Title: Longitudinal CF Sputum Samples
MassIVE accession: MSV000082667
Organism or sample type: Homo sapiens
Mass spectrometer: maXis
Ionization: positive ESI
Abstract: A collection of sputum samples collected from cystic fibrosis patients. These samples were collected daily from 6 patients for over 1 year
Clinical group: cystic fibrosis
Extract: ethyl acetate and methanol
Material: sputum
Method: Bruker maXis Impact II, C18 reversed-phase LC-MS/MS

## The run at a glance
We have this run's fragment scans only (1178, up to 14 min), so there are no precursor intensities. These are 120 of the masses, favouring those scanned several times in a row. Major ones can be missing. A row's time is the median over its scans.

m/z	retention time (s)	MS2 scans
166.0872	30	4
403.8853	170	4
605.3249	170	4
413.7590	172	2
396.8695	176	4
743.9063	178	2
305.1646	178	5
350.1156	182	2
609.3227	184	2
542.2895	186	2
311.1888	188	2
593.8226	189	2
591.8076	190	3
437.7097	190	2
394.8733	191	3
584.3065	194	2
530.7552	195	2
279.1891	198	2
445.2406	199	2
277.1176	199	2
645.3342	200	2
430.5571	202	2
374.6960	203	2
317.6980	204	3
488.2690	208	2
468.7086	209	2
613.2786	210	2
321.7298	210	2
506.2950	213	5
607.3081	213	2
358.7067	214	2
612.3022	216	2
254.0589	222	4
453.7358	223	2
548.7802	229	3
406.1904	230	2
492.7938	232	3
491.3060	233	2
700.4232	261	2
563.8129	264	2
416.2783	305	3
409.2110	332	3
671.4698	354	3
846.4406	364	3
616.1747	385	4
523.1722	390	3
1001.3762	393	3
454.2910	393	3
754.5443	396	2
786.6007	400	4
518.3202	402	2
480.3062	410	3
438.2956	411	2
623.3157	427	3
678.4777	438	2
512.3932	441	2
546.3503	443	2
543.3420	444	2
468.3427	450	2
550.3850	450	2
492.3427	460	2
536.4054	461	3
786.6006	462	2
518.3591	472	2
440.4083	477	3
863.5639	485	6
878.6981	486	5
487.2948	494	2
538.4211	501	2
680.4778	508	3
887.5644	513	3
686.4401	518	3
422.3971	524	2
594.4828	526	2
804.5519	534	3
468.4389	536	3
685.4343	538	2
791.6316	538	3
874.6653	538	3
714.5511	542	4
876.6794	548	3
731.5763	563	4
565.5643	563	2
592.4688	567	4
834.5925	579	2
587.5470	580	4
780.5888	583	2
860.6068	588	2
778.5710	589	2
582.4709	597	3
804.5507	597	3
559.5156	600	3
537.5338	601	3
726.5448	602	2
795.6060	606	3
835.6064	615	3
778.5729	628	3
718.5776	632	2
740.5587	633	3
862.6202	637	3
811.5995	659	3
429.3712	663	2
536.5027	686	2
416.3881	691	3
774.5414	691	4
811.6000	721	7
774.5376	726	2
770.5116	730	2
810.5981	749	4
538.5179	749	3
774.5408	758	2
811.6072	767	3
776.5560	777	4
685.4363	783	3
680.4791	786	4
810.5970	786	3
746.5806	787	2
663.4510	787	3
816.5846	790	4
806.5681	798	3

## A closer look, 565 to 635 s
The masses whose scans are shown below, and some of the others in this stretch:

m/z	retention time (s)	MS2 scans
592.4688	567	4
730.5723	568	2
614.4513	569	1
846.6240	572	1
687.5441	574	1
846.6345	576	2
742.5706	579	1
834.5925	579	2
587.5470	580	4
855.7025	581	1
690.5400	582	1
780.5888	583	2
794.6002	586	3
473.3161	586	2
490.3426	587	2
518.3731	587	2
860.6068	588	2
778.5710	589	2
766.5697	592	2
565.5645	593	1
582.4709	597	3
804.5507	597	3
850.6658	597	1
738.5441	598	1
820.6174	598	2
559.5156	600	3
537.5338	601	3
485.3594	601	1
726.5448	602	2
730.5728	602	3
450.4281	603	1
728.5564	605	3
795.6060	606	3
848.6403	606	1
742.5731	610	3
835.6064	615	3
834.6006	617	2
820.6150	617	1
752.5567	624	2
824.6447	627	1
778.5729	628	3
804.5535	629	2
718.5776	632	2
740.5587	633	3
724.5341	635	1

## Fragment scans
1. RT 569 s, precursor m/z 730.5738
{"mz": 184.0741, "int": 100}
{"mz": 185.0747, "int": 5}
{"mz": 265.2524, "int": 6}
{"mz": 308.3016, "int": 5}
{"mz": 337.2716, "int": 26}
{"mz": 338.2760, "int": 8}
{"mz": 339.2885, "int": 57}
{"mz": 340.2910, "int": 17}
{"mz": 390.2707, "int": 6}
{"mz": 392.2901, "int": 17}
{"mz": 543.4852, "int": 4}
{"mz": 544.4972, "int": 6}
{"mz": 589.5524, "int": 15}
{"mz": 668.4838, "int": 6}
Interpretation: The ion is C41H81NO7P+. Confidence 1.00. Likely class: Glycerophospholipids.
Fragment ions:
- m/z 184.0741 C5H15NO4P+
- m/z 265.2524 C18H33O+
- m/z 339.2885 C21H39O3+
- m/z 392.2901 C24H40O4+•
- m/z 589.5524 C39H73O3+

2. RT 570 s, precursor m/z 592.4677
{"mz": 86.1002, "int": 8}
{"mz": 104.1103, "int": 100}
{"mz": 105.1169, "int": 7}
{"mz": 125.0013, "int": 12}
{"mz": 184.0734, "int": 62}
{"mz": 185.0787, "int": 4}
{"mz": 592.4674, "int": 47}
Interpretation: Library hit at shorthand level: LPC O-24:1 | C32H66NO6P | [M+H]+. Double-bond position and branching are not determined.
Fragment ions:
- m/z 184.0734 C5H15NO4P+
- m/z 592.4674 C32H67NO6P+ (precursor)

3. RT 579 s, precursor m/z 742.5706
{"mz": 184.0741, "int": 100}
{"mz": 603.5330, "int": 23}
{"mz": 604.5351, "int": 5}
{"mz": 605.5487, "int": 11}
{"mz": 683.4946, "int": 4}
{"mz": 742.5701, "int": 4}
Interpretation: Lipid: PC O-34:3 (C42H80NO7P, [M+H]+).
Fragment ions:
- m/z 184.0741 C5H15NO4P+
- m/z 603.5330 C39H71O4+
- m/z 605.5487 C39H73O4+
- m/z 742.5701 C42H81NO7P+ (precursor)

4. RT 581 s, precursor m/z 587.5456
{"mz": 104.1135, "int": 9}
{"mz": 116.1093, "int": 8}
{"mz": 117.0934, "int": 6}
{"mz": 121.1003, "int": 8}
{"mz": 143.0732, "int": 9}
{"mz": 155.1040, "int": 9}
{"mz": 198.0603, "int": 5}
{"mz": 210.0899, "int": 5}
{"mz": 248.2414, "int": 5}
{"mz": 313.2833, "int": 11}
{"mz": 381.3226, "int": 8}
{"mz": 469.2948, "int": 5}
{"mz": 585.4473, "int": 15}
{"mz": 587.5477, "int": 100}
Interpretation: Tentative composition C36H72N2NaO2+. This ion alone may not settle the call.

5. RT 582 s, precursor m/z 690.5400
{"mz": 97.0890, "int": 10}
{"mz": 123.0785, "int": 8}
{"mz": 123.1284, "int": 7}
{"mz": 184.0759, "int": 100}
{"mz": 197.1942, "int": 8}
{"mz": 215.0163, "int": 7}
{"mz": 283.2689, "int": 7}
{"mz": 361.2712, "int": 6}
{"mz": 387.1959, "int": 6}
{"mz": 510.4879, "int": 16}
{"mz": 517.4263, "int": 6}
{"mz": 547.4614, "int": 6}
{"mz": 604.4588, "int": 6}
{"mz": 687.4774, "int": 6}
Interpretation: Probably PC O-30:1, C38H76NO7P, as [M+H]+. Confidence 0.74.
Fragment ions:
- m/z 184.0759 C12H10NO+
- m/z 510.4879 C32H64NO3+

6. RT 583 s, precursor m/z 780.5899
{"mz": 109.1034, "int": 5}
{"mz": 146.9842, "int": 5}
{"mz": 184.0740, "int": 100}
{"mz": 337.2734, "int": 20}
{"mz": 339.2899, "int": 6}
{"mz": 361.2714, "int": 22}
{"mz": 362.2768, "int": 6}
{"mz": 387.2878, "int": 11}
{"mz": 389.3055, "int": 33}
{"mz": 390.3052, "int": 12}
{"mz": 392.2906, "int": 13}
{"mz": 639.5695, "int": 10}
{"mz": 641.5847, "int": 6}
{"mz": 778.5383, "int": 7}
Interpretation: Tentative composition C45H83NO7P+. Confidence 0.89.
Fragment ions:
- m/z 146.9842 C4H4O4P+
- m/z 184.0740 C5H15NO4P+
- m/z 337.2734 C21H37O3+
- m/z 339.2899 C21H39O3+
- m/z 387.2878 C25H39O3+
- m/z 389.3055 C25H41O3+
- m/z 392.2906 C20H43NO4P+
- m/z 639.5695 C43H75O3+
- m/z 641.5847 C43H77O3+

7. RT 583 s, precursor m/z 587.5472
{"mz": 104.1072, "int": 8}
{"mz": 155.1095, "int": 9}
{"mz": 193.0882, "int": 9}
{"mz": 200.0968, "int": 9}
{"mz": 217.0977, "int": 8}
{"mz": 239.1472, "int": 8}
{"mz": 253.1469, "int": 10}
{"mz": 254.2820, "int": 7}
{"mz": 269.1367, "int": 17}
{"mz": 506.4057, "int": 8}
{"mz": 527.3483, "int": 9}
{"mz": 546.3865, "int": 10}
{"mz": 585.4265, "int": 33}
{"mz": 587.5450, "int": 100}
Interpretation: Tentative composition C36H72N2NaO2+. This ion alone may not settle the call.

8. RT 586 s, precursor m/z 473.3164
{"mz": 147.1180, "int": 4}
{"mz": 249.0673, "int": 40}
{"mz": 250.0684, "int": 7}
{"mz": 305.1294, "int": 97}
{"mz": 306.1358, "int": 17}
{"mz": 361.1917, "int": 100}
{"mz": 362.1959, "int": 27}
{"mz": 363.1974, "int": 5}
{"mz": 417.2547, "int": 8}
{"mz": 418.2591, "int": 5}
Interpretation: Ion C29H46O3P+, likely [M+H]+ of C29H45O3P; structure open. Confidence 0.93.
Possible structures for C29H45O3P [M+H]+ (probability):
- CC(C)(C)c1ccc(OP(C)(=O)Oc2ccc(C(C)(C)C)cc2C(C)(C)C)c(C(C)(C)C)c1 (0.25)
- bis(2,4-ditert-butylphenyl) methyl phosphite, COP(Oc1ccc(C(C)(C)C)cc1C(C)(C)C)Oc1ccc(C(C)(C)C)cc1C(C)(C)C (0.14)
- Cc1cc(C(C)(C)C)c(OP(O)Oc2ccc(C(C)(C)C)cc2C(C)(C)C)c(C(C)(C)C)c1 (0.11)
- not listed (0.50)
Fragment ions:
- m/z 249.0673 C13H14O3P+
- m/z 305.1294 C17H22O3P+
- m/z 361.1917 C21H30O3P+
- m/z 417.2547 C25H38O3P+

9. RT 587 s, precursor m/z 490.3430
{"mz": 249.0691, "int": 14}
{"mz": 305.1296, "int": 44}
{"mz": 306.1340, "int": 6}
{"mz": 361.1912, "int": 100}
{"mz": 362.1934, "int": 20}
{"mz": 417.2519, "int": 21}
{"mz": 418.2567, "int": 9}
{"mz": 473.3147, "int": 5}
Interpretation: Appears at about the same time as scan 8, and together they fit one molecule, C29H45O3P, as [M+H]+ there and [M+NH4]+ here. So this ion is probably C29H49NO3P+.
Possible structures for C29H45O3P [M+NH4]+ (probability):
- bis(2,4-ditert-butylphenyl) methyl phosphite, COP(Oc1ccc(C(C)(C)C)cc1C(C)(C)C)Oc1ccc(C(C)(C)C)cc1C(C)(C)C (0.29)
- CC(C)(C)c1ccc(OP(C)(=O)Oc2ccc(C(C)(C)C)cc2C(C)(C)C)c(C(C)(C)C)c1 (0.08)
- not listed (0.63)
Fragment ions:
- m/z 305.1296 C17H22O3P+
- m/z 361.1912 C21H30O3P+

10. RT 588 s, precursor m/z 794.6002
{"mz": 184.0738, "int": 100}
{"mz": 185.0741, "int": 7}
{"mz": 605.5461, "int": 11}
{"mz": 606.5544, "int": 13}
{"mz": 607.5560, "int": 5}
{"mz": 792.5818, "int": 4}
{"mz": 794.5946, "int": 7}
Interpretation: Probably PC O-38:5, C46H84NO7P, as [M+H]+. A better scan would help confirm this. Confidence 0.75.
Fragment ions:
- m/z 184.0738 C5H15NO4P+

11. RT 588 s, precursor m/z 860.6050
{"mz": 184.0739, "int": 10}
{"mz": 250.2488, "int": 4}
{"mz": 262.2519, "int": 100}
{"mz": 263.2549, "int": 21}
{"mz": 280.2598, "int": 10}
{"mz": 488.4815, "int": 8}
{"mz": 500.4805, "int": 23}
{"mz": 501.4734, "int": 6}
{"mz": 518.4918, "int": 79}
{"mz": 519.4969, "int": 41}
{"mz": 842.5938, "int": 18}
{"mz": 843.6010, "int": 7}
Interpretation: A weak lead: Hex2Cer 34:2;O2, C46H85NO13, [M+H]+. Confidence 0.75.
Fragment ions:
- m/z 262.2519 C18H32N+
- m/z 488.4815 C33H62NO+
- m/z 518.4918 C34H64NO2+

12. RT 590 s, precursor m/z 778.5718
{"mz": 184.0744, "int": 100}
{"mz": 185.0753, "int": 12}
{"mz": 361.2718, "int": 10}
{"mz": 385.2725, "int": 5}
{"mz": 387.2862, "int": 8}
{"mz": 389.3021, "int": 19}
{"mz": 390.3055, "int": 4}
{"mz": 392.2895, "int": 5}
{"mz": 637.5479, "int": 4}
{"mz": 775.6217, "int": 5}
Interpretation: Ion C45H81NO7P+, likely [M+H]+ of C45H80NO7P; structure open. Confidence 0.93.
Fragment ions:
- m/z 184.0744 C5H15NO4P+
- m/z 361.2718 C23H37O3+

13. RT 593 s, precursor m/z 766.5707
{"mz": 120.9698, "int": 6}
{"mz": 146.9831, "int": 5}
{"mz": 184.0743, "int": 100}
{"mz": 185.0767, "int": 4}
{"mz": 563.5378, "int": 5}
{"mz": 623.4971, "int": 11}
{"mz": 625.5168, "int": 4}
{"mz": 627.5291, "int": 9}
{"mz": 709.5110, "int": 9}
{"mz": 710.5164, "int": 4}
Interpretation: The ion is C44H81NO7P+. A better scan would help confirm this. Confidence 0.98.
Fragment ions:
- m/z 184.0743 C5H15NO4P+
- m/z 563.5378 C37H71O3+

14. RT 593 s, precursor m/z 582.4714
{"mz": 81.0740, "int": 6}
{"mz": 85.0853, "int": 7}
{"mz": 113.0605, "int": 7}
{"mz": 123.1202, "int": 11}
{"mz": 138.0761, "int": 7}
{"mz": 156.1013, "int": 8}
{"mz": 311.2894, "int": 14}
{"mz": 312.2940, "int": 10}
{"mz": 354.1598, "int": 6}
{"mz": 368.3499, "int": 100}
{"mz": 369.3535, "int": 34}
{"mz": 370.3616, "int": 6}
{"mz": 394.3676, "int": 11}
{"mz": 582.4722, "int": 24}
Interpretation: The ion is C34H64NO6+. A better scan would help confirm this.

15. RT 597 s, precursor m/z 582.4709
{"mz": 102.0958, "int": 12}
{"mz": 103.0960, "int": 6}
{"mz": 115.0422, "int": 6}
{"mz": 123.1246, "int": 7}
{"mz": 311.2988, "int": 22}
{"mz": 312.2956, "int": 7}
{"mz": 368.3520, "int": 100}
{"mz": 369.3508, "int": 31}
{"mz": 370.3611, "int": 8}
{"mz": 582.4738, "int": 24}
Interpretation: Tentative composition C34H64NO6+. A better scan would help confirm this. Confidence 0.75.
Fragment ions:
- m/z 368.3520 C23H46NO2+
- m/z 582.4738 C34H64NO6+ (precursor)

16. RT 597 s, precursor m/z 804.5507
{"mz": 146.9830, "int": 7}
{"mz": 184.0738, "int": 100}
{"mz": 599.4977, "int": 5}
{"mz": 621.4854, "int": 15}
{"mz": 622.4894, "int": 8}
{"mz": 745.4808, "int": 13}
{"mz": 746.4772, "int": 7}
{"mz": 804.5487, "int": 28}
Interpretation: Lipid PC 38:7 (C46H78NO8P, [M+H]+); chains and positions are not fixed. Confidence 0.91.
Fragment ions:
- m/z 184.0738 C5H15NO4P+
- m/z 745.4808 C43H70O8P+
- m/z 746.4772 C42H69NO8P+
- m/z 804.5487 C46H79NO8P+ (precursor)

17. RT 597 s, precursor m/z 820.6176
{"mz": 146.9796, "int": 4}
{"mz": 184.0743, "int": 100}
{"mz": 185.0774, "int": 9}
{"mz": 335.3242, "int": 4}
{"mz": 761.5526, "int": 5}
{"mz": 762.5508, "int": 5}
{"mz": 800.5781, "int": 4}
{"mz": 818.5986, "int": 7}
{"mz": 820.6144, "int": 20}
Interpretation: The ion is C48H87NO7P+. A better scan would help confirm this. Confidence 0.96.
Fragment ions:
- m/z 184.0743 C5H15NO4P+
- m/z 761.5526 C45H78O7P+
- m/z 820.6144 C48H87NO7P+ (precursor)

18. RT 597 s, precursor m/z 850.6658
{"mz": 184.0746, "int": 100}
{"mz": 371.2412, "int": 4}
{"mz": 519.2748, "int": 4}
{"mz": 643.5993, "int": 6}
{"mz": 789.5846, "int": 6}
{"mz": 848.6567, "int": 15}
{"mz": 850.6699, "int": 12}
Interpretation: [M+H]+ of PC O-42:5, C50H92NO7P (rule-based lipid annotation).
Fragment ions:
- m/z 643.5993 C43H79O3+
- m/z 850.6699 C50H93NO7P+ (precursor)

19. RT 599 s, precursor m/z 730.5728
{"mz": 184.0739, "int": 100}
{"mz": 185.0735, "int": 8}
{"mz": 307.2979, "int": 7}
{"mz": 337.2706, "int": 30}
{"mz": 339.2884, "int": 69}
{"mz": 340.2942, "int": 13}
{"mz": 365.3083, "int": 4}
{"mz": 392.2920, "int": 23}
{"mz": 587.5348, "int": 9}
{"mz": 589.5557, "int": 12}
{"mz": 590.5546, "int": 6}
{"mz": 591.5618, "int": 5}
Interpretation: The ion is C41H81NO7P+. Confidence 1.00. Likely class: Glycerophospholipids.
Fragment ions:
- m/z 184.0739 C5H15NO4P+
- m/z 339.2884 C21H39O3+
- m/z 392.2920 C20H43NO4P+
- m/z 589.5557 C39H73O3+

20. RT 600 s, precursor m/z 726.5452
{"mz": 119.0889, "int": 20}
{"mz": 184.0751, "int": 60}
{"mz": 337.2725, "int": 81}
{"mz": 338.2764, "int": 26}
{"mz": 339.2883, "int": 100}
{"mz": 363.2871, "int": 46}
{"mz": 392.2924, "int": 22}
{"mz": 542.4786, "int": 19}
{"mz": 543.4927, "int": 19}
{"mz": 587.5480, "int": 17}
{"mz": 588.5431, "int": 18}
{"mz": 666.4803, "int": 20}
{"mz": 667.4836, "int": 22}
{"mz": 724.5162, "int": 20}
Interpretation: The ion is C41H77NO7P+. A better scan would help confirm this.

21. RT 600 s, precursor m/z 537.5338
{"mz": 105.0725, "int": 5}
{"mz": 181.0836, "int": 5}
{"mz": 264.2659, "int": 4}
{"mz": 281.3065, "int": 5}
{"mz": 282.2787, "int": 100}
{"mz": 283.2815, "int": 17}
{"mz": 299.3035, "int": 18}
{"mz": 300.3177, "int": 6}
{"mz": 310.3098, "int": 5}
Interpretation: [M+H]+ of C34H68N2O2; a weak lead is N-[2-(hexadecanoylamino)ethyl]hexadecanamide, CCCCCCCCCCCCCCCC(=O)NCCNC(=O)CCCCCCCCCCCCCCC or something close to it. A better scan would help confirm this. Confidence 0.53.
Fragment ions:
- m/z 282.2787 C18H36NO+
- m/z 310.3098 C20H40NO+

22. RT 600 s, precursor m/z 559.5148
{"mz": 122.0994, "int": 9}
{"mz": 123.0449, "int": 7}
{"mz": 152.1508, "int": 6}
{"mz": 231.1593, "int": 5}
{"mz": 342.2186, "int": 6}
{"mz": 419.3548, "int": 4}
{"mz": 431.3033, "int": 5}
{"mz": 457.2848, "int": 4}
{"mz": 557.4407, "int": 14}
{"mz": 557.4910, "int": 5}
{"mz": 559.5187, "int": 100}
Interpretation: Appears at about the same time as scan 21, and the two masses fit one molecule, C34H68N2O2, as [M+H]+ there and [M+Na]+ here. The ion is then C34H68N2NaO2+.

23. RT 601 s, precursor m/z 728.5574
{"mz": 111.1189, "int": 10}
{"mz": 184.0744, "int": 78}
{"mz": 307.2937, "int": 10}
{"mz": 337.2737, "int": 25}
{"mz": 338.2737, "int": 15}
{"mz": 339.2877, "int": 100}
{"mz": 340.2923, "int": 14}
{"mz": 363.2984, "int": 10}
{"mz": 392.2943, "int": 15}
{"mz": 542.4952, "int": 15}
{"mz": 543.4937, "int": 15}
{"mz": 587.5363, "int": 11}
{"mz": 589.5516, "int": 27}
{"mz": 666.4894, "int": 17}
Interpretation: The ion is C41H79NO7P+. Confidence 0.98. Likely class: Glycerophospholipids.
Fragment ions:
- m/z 184.0744 C5H15NO4P+
- m/z 337.2737 C21H37O3+
- m/z 339.2877 C21H39O3+
- m/z 542.4952 C36H64NO2+
- m/z 543.4937 C40H63+
- m/z 666.4894 C38H69NO6P+

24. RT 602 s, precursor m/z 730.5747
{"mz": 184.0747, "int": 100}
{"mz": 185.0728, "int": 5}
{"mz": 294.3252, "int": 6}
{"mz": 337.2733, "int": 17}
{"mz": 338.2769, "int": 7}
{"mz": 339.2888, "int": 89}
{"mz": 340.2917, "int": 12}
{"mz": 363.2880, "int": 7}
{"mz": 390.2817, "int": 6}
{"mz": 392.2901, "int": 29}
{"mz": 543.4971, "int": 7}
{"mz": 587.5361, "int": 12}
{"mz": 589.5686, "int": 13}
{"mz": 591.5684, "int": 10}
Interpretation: The ion is C41H81NO7P+. Confidence 1.00.
Fragment ions:
- m/z 184.0747 C12H10NO+
- m/z 337.2733 C21H37O3+
- m/z 339.2888 C21H39O3+
- m/z 363.2880 C23H39O3+
- m/z 392.2901 C24H40O4+•
- m/z 589.5686 C36H78O3P+
- m/z 591.5684 C39H75O3+

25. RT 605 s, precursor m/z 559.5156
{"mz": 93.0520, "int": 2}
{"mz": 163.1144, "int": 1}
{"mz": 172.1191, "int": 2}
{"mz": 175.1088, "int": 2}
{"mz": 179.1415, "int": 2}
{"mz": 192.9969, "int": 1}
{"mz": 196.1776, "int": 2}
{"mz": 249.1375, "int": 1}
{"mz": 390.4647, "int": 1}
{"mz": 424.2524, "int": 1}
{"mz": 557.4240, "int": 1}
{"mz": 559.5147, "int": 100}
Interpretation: Comes out with scan 21, and the two masses fit one molecule, C34H68N2O2, as [M+H]+ there and [M+Na]+ here. The ion is then C34H68N2NaO2+.

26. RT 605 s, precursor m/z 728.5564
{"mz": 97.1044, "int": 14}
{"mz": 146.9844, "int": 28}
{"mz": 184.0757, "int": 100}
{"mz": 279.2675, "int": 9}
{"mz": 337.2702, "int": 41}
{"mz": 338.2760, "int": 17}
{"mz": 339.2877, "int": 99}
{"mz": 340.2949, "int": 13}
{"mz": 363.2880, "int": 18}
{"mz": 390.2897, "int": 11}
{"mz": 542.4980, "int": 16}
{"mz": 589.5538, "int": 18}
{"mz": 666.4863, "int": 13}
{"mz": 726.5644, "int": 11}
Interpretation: Tentative composition C41H79NO7P+. Confidence 0.80.
Fragment ions:
- m/z 146.9844 C4H4O4P+
- m/z 184.0757 C12H10NO+
- m/z 279.2675 C19H35O+
- m/z 339.2877 C21H39O3+
- m/z 363.2880 C23H39O3+
- m/z 589.5538 C39H73O3+
- m/z 666.4863 C38H69NO6P+

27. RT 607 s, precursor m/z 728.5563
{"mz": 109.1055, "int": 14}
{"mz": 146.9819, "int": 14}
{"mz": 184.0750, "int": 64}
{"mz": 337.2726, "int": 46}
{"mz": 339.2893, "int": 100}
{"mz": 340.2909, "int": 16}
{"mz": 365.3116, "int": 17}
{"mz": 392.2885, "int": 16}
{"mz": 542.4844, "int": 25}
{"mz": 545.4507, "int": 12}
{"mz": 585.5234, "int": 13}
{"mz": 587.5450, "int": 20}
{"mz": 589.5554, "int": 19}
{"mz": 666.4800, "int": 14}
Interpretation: The ion is C41H79NO7P+. Confidence 1.00. Likely class: Glycerophospholipids.
Fragment ions:
- m/z 184.0750 C12H10NO+
- m/z 337.2726 C21H37O3+
- m/z 339.2893 C21H39O3+
- m/z 585.5234 C39H69O3+
- m/z 589.5554 C39H73O3+

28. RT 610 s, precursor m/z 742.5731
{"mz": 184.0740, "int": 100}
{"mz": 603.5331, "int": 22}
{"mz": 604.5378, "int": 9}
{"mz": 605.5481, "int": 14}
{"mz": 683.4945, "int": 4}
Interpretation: [M+H]+ of PC O-34:3, C42H80NO7P (rule-based lipid annotation).
Fragment ions:
- m/z 184.0740 C5H15NO4P+
- m/z 603.5331 C39H71O4+
- m/z 605.5481 C39H73O4+

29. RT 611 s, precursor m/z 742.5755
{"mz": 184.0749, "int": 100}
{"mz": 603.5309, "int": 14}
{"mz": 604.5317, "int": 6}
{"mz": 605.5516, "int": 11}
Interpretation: [M+H]+ of PC O-34:3, C42H80NO7P (rule-based lipid annotation).
Fragment ions:
- m/z 184.0749 C12H10NO+
- m/z 605.5516 C39H73O4+

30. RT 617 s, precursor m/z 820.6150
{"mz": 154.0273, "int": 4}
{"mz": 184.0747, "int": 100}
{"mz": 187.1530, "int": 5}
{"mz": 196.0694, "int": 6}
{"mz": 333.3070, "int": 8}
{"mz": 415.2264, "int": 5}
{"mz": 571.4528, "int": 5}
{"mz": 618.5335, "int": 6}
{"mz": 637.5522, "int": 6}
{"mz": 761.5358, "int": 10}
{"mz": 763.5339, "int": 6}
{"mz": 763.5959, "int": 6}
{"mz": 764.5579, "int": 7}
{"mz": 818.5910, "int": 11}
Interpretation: Lipid: PC O-40:6 (C48H86NO7P, [M+H]+).
Fragment ions:
- m/z 154.0273 C3H9NO4P+
- m/z 184.0747 C12H10NO+
- m/z 763.5959 C46H84O6P+
- m/z 764.5579 C44H79NO7P+

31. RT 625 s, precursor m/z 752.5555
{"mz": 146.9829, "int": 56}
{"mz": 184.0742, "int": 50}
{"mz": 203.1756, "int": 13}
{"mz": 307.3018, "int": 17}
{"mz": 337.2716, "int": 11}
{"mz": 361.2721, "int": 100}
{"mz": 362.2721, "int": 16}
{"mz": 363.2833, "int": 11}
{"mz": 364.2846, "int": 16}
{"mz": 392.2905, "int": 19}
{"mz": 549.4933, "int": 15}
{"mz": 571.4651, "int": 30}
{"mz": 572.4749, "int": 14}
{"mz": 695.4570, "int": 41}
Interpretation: The ion is C43H79NO7P+. Confidence 0.91. Likely class: Glycerophospholipids.
Fragment ions:
- m/z 184.0742 C5H15NO4P+
- m/z 361.2721 C23H37O3+
- m/z 364.2846 C22H38NO3+
- m/z 392.2905 C20H43NO4P+
- m/z 549.4933 C38H63NO+•

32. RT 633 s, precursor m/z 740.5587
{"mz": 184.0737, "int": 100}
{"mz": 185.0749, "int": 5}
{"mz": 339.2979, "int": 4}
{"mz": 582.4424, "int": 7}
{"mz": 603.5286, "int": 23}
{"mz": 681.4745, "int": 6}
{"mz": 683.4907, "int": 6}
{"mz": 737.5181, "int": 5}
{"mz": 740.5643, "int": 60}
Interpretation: [M+H]+ of PC O-34:4, C42H78NO7P (rule-based lipid annotation).
Fragment ions:
- m/z 184.0737 C5H15NO4P+
- m/z 740.5643 C42H79NO7P+ (precursor)

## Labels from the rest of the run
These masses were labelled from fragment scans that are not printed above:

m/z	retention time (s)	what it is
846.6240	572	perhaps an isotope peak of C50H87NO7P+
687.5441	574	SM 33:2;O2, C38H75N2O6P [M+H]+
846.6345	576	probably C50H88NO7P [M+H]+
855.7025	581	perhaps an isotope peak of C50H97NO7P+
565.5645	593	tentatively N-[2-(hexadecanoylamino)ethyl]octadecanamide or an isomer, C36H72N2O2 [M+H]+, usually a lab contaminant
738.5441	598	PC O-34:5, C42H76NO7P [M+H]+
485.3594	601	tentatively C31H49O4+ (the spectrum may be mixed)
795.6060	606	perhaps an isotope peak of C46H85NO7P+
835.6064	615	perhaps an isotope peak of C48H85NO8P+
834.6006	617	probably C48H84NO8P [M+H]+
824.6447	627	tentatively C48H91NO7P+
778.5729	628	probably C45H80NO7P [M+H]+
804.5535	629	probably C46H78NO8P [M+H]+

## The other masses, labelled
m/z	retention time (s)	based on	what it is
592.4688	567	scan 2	putatively LPC O-24:1, C32H66NO6P [M+H]+
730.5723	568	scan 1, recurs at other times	C41H81NO7P+ (perhaps background, or a peak's tail)
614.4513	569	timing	probably [M+Na]+ of the molecule that gives 592.4688 (putatively LPC O-24:1)
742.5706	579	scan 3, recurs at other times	PC O-34:3, C42H80NO7P [M+H]+ (perhaps background, or a peak's tail)
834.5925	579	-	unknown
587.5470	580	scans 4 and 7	tentatively C36H72N2NaO2+
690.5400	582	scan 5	likely PC O-30:1, C38H76NO7P [M+H]+
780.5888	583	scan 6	tentatively C45H83NO7P+
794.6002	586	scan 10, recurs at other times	likely PC O-38:5, C46H84NO7P [M+H]+ (perhaps background, or a peak's tail)
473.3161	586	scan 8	probably C29H45O3P [M+H]+
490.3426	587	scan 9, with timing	probably [M+NH4]+ of the molecule that gives 473.3161 (C29H45O3P)
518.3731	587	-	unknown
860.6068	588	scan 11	tentatively Hex2Cer 34:2;O2, C46H85NO13 [M+H]+
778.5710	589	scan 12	probably C45H80NO7P [M+H]+
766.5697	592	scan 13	probably C44H81NO7P+
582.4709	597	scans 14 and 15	probably C34H64NO6+
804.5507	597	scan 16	PC 38:7, C46H78NO8P [M+H]+
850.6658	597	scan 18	PC O-42:5, C50H92NO7P [M+H]+
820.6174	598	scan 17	probably C48H87NO7P+
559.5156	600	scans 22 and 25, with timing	probably [M+Na]+ of the molecule that gives 537.5338 (tentatively N-[2-(hexadecanoylamino)ethyl]hexadecanamide or an isomer), usually a lab contaminant
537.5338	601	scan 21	tentatively N-[2-(hexadecanoylamino)ethyl]hexadecanamide or an isomer, C34H68N2O2 [M+H]+, usually a lab contaminant
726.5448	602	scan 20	probably C41H77NO7P+
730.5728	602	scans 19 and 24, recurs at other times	C41H81NO7P+ (perhaps background, or a peak's tail)
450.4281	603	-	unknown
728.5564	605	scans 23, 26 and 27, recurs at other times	C41H79NO7P+ (perhaps background, or a peak's tail)
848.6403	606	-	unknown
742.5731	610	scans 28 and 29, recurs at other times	PC O-34:3, C42H80NO7P [M+H]+ (perhaps background, or a peak's tail)
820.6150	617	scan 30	PC O-40:6, C48H86NO7P [M+H]+
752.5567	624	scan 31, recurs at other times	C43H79NO7P+ (perhaps background, or a peak's tail)
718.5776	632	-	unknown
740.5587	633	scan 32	PC O-34:4, C42H78NO7P [M+H]+
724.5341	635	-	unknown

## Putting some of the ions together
- At 567 s, 2 masses probably come from one molecule, putatively LPC O-24:1 (C32H66NO6P): 592.4688 [M+H]+ and 614.4513 [M+Na]+.
- At 586 s, 2 masses probably come from one molecule, C29H45O3P: 473.3161 [M+H]+ and 490.3426 [M+NH4]+.
- At 601 s, 2 masses probably come from one molecule, tentatively N-[2-(hexadecanoylamino)ethyl]hexadecanamide or an isomer (C34H68N2O2), usually a lab contaminant: 537.5338 [M+H]+ and 559.5156 [M+Na]+.